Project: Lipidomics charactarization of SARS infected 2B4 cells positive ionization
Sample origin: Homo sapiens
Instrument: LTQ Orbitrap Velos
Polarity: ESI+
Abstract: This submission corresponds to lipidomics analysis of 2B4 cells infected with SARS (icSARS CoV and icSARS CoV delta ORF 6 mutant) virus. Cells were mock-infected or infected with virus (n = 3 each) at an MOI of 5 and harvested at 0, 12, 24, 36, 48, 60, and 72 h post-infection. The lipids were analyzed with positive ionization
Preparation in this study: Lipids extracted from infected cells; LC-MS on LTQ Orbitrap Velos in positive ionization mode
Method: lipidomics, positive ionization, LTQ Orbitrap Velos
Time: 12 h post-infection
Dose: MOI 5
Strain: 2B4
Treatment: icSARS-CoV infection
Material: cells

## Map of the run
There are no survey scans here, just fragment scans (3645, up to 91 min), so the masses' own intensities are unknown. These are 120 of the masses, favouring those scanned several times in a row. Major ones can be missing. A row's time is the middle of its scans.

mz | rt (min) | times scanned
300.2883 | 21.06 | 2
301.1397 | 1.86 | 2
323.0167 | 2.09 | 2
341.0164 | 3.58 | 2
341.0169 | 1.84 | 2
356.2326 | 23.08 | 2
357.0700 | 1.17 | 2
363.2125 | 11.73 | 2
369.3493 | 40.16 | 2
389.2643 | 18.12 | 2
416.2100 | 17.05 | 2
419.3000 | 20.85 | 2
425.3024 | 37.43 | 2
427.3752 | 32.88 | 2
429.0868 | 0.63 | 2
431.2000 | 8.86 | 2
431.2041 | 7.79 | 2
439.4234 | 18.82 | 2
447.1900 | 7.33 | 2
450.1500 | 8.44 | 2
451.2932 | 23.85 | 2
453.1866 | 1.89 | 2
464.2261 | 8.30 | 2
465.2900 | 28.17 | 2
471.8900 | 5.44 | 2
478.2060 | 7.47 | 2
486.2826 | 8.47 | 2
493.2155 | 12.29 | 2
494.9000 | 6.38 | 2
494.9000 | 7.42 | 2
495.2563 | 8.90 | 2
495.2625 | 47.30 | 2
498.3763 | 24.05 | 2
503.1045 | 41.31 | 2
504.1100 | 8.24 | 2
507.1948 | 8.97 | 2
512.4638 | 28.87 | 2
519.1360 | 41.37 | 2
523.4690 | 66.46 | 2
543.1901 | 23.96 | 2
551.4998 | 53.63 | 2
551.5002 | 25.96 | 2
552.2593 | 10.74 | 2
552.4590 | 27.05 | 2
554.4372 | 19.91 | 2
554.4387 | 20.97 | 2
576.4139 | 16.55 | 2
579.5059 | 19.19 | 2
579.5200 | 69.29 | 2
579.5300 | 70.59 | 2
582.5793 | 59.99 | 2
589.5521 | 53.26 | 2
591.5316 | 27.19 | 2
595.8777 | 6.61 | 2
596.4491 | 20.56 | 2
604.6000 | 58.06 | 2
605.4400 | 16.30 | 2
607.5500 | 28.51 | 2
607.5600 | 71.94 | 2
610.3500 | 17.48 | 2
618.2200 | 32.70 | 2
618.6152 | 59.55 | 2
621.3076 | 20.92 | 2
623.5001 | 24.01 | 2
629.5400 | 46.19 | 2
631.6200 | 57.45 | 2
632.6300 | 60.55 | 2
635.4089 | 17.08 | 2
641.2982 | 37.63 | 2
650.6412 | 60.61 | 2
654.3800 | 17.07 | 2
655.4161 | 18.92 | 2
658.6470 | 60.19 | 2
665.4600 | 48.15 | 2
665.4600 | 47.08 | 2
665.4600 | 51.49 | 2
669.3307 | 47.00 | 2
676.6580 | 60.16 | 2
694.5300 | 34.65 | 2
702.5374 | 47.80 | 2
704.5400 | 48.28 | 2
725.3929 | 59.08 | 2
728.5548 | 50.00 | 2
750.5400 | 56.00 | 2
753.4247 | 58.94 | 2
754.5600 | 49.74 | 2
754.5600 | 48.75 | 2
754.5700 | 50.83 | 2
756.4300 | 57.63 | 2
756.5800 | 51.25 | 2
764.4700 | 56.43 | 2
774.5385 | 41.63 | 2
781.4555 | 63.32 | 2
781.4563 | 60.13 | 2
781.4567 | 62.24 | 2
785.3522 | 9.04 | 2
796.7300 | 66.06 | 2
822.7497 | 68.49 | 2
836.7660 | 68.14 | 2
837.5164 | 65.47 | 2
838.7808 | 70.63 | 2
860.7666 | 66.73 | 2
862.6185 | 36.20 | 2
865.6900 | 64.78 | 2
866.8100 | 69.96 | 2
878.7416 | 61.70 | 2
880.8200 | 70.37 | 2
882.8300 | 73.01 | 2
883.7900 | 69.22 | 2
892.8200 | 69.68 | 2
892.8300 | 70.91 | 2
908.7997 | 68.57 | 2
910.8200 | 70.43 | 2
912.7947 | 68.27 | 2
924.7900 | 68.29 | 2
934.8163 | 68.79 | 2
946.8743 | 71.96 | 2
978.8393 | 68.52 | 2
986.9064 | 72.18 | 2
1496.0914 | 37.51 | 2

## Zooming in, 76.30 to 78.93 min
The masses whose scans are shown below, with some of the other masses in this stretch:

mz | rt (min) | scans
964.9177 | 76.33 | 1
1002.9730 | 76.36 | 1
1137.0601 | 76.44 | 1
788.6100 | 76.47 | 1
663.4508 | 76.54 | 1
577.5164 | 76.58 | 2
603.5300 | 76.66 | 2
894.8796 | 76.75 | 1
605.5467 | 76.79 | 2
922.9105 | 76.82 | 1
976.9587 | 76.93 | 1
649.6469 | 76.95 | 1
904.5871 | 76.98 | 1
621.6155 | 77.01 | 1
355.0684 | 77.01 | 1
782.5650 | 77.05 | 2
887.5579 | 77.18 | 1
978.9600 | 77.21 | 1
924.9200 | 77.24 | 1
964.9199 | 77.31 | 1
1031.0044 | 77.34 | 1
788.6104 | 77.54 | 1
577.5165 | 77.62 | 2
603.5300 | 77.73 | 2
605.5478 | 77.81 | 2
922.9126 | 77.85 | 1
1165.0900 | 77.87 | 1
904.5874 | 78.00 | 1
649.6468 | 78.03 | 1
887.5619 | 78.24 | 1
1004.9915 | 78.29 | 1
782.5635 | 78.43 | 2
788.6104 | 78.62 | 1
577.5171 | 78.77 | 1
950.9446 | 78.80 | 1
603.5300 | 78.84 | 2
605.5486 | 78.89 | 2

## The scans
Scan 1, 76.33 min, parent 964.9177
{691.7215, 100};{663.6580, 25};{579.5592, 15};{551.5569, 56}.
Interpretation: Best ion formula, uncertain: C61H122NO6+. This scan alone may not settle the call.

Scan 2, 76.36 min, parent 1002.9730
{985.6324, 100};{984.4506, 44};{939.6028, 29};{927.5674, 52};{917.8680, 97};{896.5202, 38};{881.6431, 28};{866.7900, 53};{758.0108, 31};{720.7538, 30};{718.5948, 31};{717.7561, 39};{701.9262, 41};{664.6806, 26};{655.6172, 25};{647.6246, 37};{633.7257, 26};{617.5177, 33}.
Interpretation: Best ion formula, uncertain: C65H128NO5+.

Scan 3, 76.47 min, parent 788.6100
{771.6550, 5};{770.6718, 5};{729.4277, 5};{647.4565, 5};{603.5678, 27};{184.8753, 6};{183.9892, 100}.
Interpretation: Best ion formula, uncertain: C44H87NO8P+. This scan alone may not settle the call.

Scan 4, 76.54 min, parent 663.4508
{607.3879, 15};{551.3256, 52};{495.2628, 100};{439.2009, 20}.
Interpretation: Likely Tris(2,4-di-tert-butylphenyl)phosphate, CC(C)(C)c1ccc(OP(=O)(Oc2ccc(C(C)(C)C)cc2C(C)(C)C)Oc2ccc(C(C)(C)C)cc2C(C)(C)C)c(C(C)(C)C)c1 or a close isomer (C42H63O4P, [M+H]+). Estimated probability 0.75. Likely class: Organic phosphoric acids and derivatives.
Ranked candidates for C42H63O4P [M+H]+: 0.43 Tris(2,4-di-tert-butylphenyl)phosphate, CC(C)(C)c1ccc(OP(=O)(Oc2ccc(C(C)(C)C)cc2C(C)(C)C)Oc2ccc(C(C)(C)C)cc2C(C)(C)C)c(C(C)(C)C)c1 | 0.04 tris(3,5-ditert-butylphenyl) phosphate, CC(C)(C)c1cc(OP(=O)(Oc2cc(C(C)(C)C)cc(C(C)(C)C)c2)Oc2cc(C(C)(C)C)cc(C(C)(C)C)c2)cc(C(C)(C)C)c1 | 0.53 none of these
Peak assignments: m/z 607.3879 C38H56O4P+ (C4H8 lost) | m/z 551.3256 C34H48O4P+ | m/z 495.2628 C30H40O4P+ | m/z 439.2009 C26H32O4P+

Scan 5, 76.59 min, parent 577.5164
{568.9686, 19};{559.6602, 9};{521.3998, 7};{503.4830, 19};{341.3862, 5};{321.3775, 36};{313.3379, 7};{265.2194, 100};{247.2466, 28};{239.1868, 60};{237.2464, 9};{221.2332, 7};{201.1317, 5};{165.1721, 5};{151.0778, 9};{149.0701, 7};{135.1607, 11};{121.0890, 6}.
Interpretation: Best ion formula, uncertain: C37H69O4+. This scan alone may not settle the call. Some main peaks are unassigned, so the spectrum may be mixed.

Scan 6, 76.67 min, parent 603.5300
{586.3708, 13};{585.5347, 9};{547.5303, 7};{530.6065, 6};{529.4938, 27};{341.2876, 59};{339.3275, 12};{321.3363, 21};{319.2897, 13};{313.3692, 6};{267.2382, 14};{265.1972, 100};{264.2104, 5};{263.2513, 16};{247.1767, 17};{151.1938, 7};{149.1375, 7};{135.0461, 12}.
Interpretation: Best ion formula, uncertain: C39H71O4+. This scan alone may not settle the call.

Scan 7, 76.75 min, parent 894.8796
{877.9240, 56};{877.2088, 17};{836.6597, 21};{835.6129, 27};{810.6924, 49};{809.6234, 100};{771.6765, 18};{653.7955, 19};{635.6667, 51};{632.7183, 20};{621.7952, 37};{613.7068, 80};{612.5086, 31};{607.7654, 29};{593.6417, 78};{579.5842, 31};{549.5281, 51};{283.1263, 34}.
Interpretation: Best ion formula, uncertain: C57H116NO5+. This scan alone may not settle the call.

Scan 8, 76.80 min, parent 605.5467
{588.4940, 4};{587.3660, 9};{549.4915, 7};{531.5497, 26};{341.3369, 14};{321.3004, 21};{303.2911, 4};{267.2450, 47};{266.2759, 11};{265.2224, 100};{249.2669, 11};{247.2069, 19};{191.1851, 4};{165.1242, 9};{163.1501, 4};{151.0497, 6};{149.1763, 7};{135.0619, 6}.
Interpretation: Composition C39H73O4+; not identified further. This scan alone may not settle the call.

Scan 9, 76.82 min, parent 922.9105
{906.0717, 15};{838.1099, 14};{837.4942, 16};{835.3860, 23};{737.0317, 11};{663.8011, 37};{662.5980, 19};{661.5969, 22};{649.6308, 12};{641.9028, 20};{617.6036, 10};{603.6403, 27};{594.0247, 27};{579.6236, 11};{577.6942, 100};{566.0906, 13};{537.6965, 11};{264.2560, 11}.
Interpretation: Best ion formula, uncertain: C59H120NO5+. This scan alone may not settle the call.

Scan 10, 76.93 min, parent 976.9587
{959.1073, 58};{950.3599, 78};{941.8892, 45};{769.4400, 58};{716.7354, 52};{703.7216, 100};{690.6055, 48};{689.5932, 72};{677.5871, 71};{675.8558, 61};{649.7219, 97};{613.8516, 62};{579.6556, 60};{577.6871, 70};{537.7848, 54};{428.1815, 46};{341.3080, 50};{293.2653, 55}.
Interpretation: Best ion formula, uncertain: C63H126NO5+. This scan alone may not settle the call.

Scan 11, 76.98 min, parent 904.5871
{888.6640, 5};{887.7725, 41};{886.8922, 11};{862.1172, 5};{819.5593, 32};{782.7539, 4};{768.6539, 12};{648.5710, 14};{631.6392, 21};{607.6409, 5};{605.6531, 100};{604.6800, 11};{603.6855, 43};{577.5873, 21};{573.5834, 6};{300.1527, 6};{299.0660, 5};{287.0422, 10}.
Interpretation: Best ion formula, uncertain: C47H87NO13P+.

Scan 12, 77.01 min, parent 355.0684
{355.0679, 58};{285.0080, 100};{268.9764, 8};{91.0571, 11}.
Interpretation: Reads as siloxane background ion. Estimated probability 0.95.

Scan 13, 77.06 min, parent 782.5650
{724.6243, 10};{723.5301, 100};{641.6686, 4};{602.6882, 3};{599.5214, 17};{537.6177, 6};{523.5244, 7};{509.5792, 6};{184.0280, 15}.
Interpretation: Best ion formula, uncertain: C44H81NO8P+. Estimated probability 0.79. Likely class: Glycerophospholipids. This scan alone may not settle the call.
Peak assignments: m/z 723.5301 C42H76O7P+ (C2H5NO lost) | m/z 184.0280 C8H9O3P+•

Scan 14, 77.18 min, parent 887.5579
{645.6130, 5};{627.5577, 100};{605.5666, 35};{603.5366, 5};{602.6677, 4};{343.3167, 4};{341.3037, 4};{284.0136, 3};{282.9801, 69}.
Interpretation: Ion C45H85NaO13P+, likely [M+Na]+ of C45H85O13P; structure open. Estimated probability 0.92. Likely class: Glycerophospholipids. This scan alone may not settle the call.
Peak assignments: m/z 282.9801 C5H9NaO10P+

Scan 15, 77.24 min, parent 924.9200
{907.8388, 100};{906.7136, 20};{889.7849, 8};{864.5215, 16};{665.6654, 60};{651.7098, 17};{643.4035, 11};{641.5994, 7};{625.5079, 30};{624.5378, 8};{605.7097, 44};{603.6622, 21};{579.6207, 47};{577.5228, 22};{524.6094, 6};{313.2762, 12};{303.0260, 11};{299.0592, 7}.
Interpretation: Best ion formula, uncertain: C59H120NO5+. What was isolated is the M+2 isotope of that ion.

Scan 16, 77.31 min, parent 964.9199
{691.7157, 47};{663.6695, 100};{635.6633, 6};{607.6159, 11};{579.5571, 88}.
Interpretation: Composition C61H122NO6+; not identified further. This scan alone may not settle the call. Estimated probability 0.96.

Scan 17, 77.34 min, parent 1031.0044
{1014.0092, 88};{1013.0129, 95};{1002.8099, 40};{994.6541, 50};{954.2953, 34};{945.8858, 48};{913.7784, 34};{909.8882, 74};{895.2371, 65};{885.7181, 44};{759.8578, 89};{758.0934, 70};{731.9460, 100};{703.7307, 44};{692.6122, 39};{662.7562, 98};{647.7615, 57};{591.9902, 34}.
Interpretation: Best ion formula, uncertain: C67H132NO5+. This scan alone may not settle the call.

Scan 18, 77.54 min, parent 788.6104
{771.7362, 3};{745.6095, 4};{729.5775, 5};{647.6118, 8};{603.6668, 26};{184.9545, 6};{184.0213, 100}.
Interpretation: Best ion formula, uncertain: C44H87NO8P+. This scan alone may not settle the call.

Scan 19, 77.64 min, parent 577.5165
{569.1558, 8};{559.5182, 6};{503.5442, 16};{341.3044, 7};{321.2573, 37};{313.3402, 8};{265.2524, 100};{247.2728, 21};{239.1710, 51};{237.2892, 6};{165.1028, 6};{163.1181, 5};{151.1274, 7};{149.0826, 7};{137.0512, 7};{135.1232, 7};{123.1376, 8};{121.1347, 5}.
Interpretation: Best ion formula, uncertain: C37H69O4+.

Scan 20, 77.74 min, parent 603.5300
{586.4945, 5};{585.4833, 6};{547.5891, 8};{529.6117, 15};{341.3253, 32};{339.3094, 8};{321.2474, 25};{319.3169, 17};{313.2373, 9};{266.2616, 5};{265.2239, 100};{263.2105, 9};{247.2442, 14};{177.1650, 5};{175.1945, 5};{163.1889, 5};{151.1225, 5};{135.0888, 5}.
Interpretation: Composition C39H71O4+; not identified further. This scan alone may not settle the call. Some main peaks are unassigned, so the spectrum may be mixed.

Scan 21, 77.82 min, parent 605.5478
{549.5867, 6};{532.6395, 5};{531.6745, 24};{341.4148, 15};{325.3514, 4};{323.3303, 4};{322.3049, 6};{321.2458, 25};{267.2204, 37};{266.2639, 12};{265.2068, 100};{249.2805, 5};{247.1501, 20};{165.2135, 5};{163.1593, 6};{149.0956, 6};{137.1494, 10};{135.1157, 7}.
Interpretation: Best ion formula, uncertain: C39H73O4+.

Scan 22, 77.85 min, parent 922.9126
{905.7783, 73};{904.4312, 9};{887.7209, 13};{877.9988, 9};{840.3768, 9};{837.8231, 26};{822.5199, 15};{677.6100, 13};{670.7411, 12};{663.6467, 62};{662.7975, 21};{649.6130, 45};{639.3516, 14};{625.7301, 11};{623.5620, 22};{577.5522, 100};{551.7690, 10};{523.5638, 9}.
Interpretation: Best ion formula, uncertain: C59H120NO5+. This scan alone may not settle the call. Some main peaks are unassigned, so the spectrum may be mixed.

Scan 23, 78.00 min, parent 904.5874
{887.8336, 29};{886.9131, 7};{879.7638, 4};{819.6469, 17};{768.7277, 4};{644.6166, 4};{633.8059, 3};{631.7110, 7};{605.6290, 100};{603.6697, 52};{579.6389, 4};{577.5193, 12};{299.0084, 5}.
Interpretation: Best ion formula, uncertain: C47H87NO13P+.

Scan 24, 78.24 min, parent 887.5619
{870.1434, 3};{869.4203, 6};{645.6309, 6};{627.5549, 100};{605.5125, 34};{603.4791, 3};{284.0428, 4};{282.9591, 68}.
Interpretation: Tentatively the lipid PI 38:4 (C47H83O13P, [M+H]+). This scan alone may not settle the call. Estimated probability 0.53.
Peak assignments: m/z 627.5549 C38H75O6+ | m/z 605.5125 C38H69O5+

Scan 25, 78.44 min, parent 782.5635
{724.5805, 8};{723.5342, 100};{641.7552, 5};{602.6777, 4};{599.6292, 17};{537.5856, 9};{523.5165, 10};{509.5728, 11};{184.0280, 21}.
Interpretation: Best ion formula, uncertain: C44H81NO8P+. This scan alone may not settle the call.

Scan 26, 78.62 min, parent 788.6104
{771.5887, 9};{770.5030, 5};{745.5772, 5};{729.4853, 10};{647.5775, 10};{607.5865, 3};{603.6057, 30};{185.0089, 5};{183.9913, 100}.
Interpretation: Best ion formula, uncertain: C44H87NO8P+. This scan alone may not settle the call. Estimated probability 0.67.
Peak assignments: m/z 771.5887 C44H84O8P+ (NH3 lost) | m/z 603.6057 C41H79O2+ | m/z 183.9913 C7H5O4P+•

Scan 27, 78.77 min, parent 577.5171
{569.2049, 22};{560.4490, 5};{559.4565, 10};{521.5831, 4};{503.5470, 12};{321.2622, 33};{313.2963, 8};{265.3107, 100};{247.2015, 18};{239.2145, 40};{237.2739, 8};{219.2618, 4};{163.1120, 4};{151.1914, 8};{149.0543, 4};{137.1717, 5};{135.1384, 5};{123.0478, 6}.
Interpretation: Best ion formula, uncertain: C37H69O4+. This scan alone may not settle the call. Some main peaks are unassigned, so the spectrum may be mixed.

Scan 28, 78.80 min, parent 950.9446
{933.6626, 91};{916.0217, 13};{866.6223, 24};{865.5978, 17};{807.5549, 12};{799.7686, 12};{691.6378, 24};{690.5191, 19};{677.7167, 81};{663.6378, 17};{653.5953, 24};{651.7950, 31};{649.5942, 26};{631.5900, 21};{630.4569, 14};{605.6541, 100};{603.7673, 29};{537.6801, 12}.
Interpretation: Best ion formula, uncertain: C61H124NO5+. This scan alone may not settle the call.

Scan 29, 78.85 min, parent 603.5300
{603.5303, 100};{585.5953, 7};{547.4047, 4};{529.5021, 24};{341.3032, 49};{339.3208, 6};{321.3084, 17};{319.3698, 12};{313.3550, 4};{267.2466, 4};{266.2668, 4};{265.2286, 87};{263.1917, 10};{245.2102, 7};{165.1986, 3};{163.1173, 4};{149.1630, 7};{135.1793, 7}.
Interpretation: Composition C39H71O4+; not identified further. This scan alone may not settle the call.

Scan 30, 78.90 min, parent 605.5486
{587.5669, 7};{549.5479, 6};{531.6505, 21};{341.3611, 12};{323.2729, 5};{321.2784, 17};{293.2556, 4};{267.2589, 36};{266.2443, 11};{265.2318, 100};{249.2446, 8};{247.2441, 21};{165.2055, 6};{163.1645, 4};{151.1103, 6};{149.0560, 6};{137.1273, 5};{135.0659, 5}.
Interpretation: Composition C39H73O4+; not identified further. This scan alone may not settle the call.

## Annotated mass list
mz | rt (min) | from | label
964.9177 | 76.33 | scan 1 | tentatively C61H122NO6+
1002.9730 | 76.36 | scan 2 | tentatively C65H128NO5+
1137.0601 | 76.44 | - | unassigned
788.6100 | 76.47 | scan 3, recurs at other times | tentatively C44H87NO8P+ (perhaps background, or a peak's tail)
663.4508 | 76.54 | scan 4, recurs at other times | likely Tris(2,4-di-tert-butylphenyl)phosphate or an isomer, C42H63O4P [M+H]+, usually a lab contaminant (perhaps background, or a peak's tail)
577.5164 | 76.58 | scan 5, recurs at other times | tentatively C37H69O4+ (the spectrum may be mixed) (perhaps background, or a peak's tail)
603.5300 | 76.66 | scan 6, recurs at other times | tentatively C39H71O4+ (perhaps background, or a peak's tail)
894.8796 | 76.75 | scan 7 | tentatively C57H116NO5+
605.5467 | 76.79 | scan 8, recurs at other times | probably C39H73O4+ (perhaps background, or a peak's tail)
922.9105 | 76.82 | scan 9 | tentatively C59H120NO5+
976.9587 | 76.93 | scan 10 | tentatively C63H126NO5+
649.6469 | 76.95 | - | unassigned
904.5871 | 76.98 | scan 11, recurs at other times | tentatively C47H87NO13P+ (perhaps background, or a peak's tail)
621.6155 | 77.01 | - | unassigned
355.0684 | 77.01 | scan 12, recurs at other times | probably a siloxane background ion (perhaps background, or a peak's tail)
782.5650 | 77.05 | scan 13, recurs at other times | tentatively C44H81NO8P+ (perhaps background, or a peak's tail)
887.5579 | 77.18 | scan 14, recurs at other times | probably C45H85O13P [M+Na]+ (perhaps background, or a peak's tail)
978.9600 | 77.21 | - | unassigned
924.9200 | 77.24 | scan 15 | perhaps an isotope peak of C59H120NO5+
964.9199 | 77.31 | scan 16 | probably C61H122NO6+
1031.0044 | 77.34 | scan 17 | tentatively C67H132NO5+
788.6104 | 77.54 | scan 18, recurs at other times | tentatively C44H87NO8P+ (perhaps background, or a peak's tail)
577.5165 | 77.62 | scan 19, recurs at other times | tentatively C37H69O4+ (perhaps background, or a peak's tail)
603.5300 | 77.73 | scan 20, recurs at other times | probably C39H71O4+ (the spectrum may be mixed) (perhaps background, or a peak's tail)
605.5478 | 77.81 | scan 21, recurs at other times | tentatively C39H73O4+ (perhaps background, or a peak's tail)
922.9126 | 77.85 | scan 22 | tentatively C59H120NO5+ (the spectrum may be mixed)
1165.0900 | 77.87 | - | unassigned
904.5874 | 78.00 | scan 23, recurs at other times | tentatively C47H87NO13P+ (perhaps background, or a peak's tail)
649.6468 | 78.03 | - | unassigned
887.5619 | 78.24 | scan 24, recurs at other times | tentatively PI 38:4, C47H83O13P [M+H]+ (perhaps background, or a peak's tail)
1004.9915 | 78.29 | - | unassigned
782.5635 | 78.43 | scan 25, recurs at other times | tentatively C44H81NO8P+ (perhaps background, or a peak's tail)
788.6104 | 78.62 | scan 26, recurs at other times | tentatively C44H87NO8P+ (perhaps background, or a peak's tail)
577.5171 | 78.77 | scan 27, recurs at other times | tentatively C37H69O4+ (the spectrum may be mixed) (perhaps background, or a peak's tail)
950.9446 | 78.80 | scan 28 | tentatively C61H124NO5+
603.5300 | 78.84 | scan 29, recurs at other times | probably C39H71O4+ (perhaps background, or a peak's tail)
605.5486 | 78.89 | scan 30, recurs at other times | probably C39H73O4+ (perhaps background, or a peak's tail)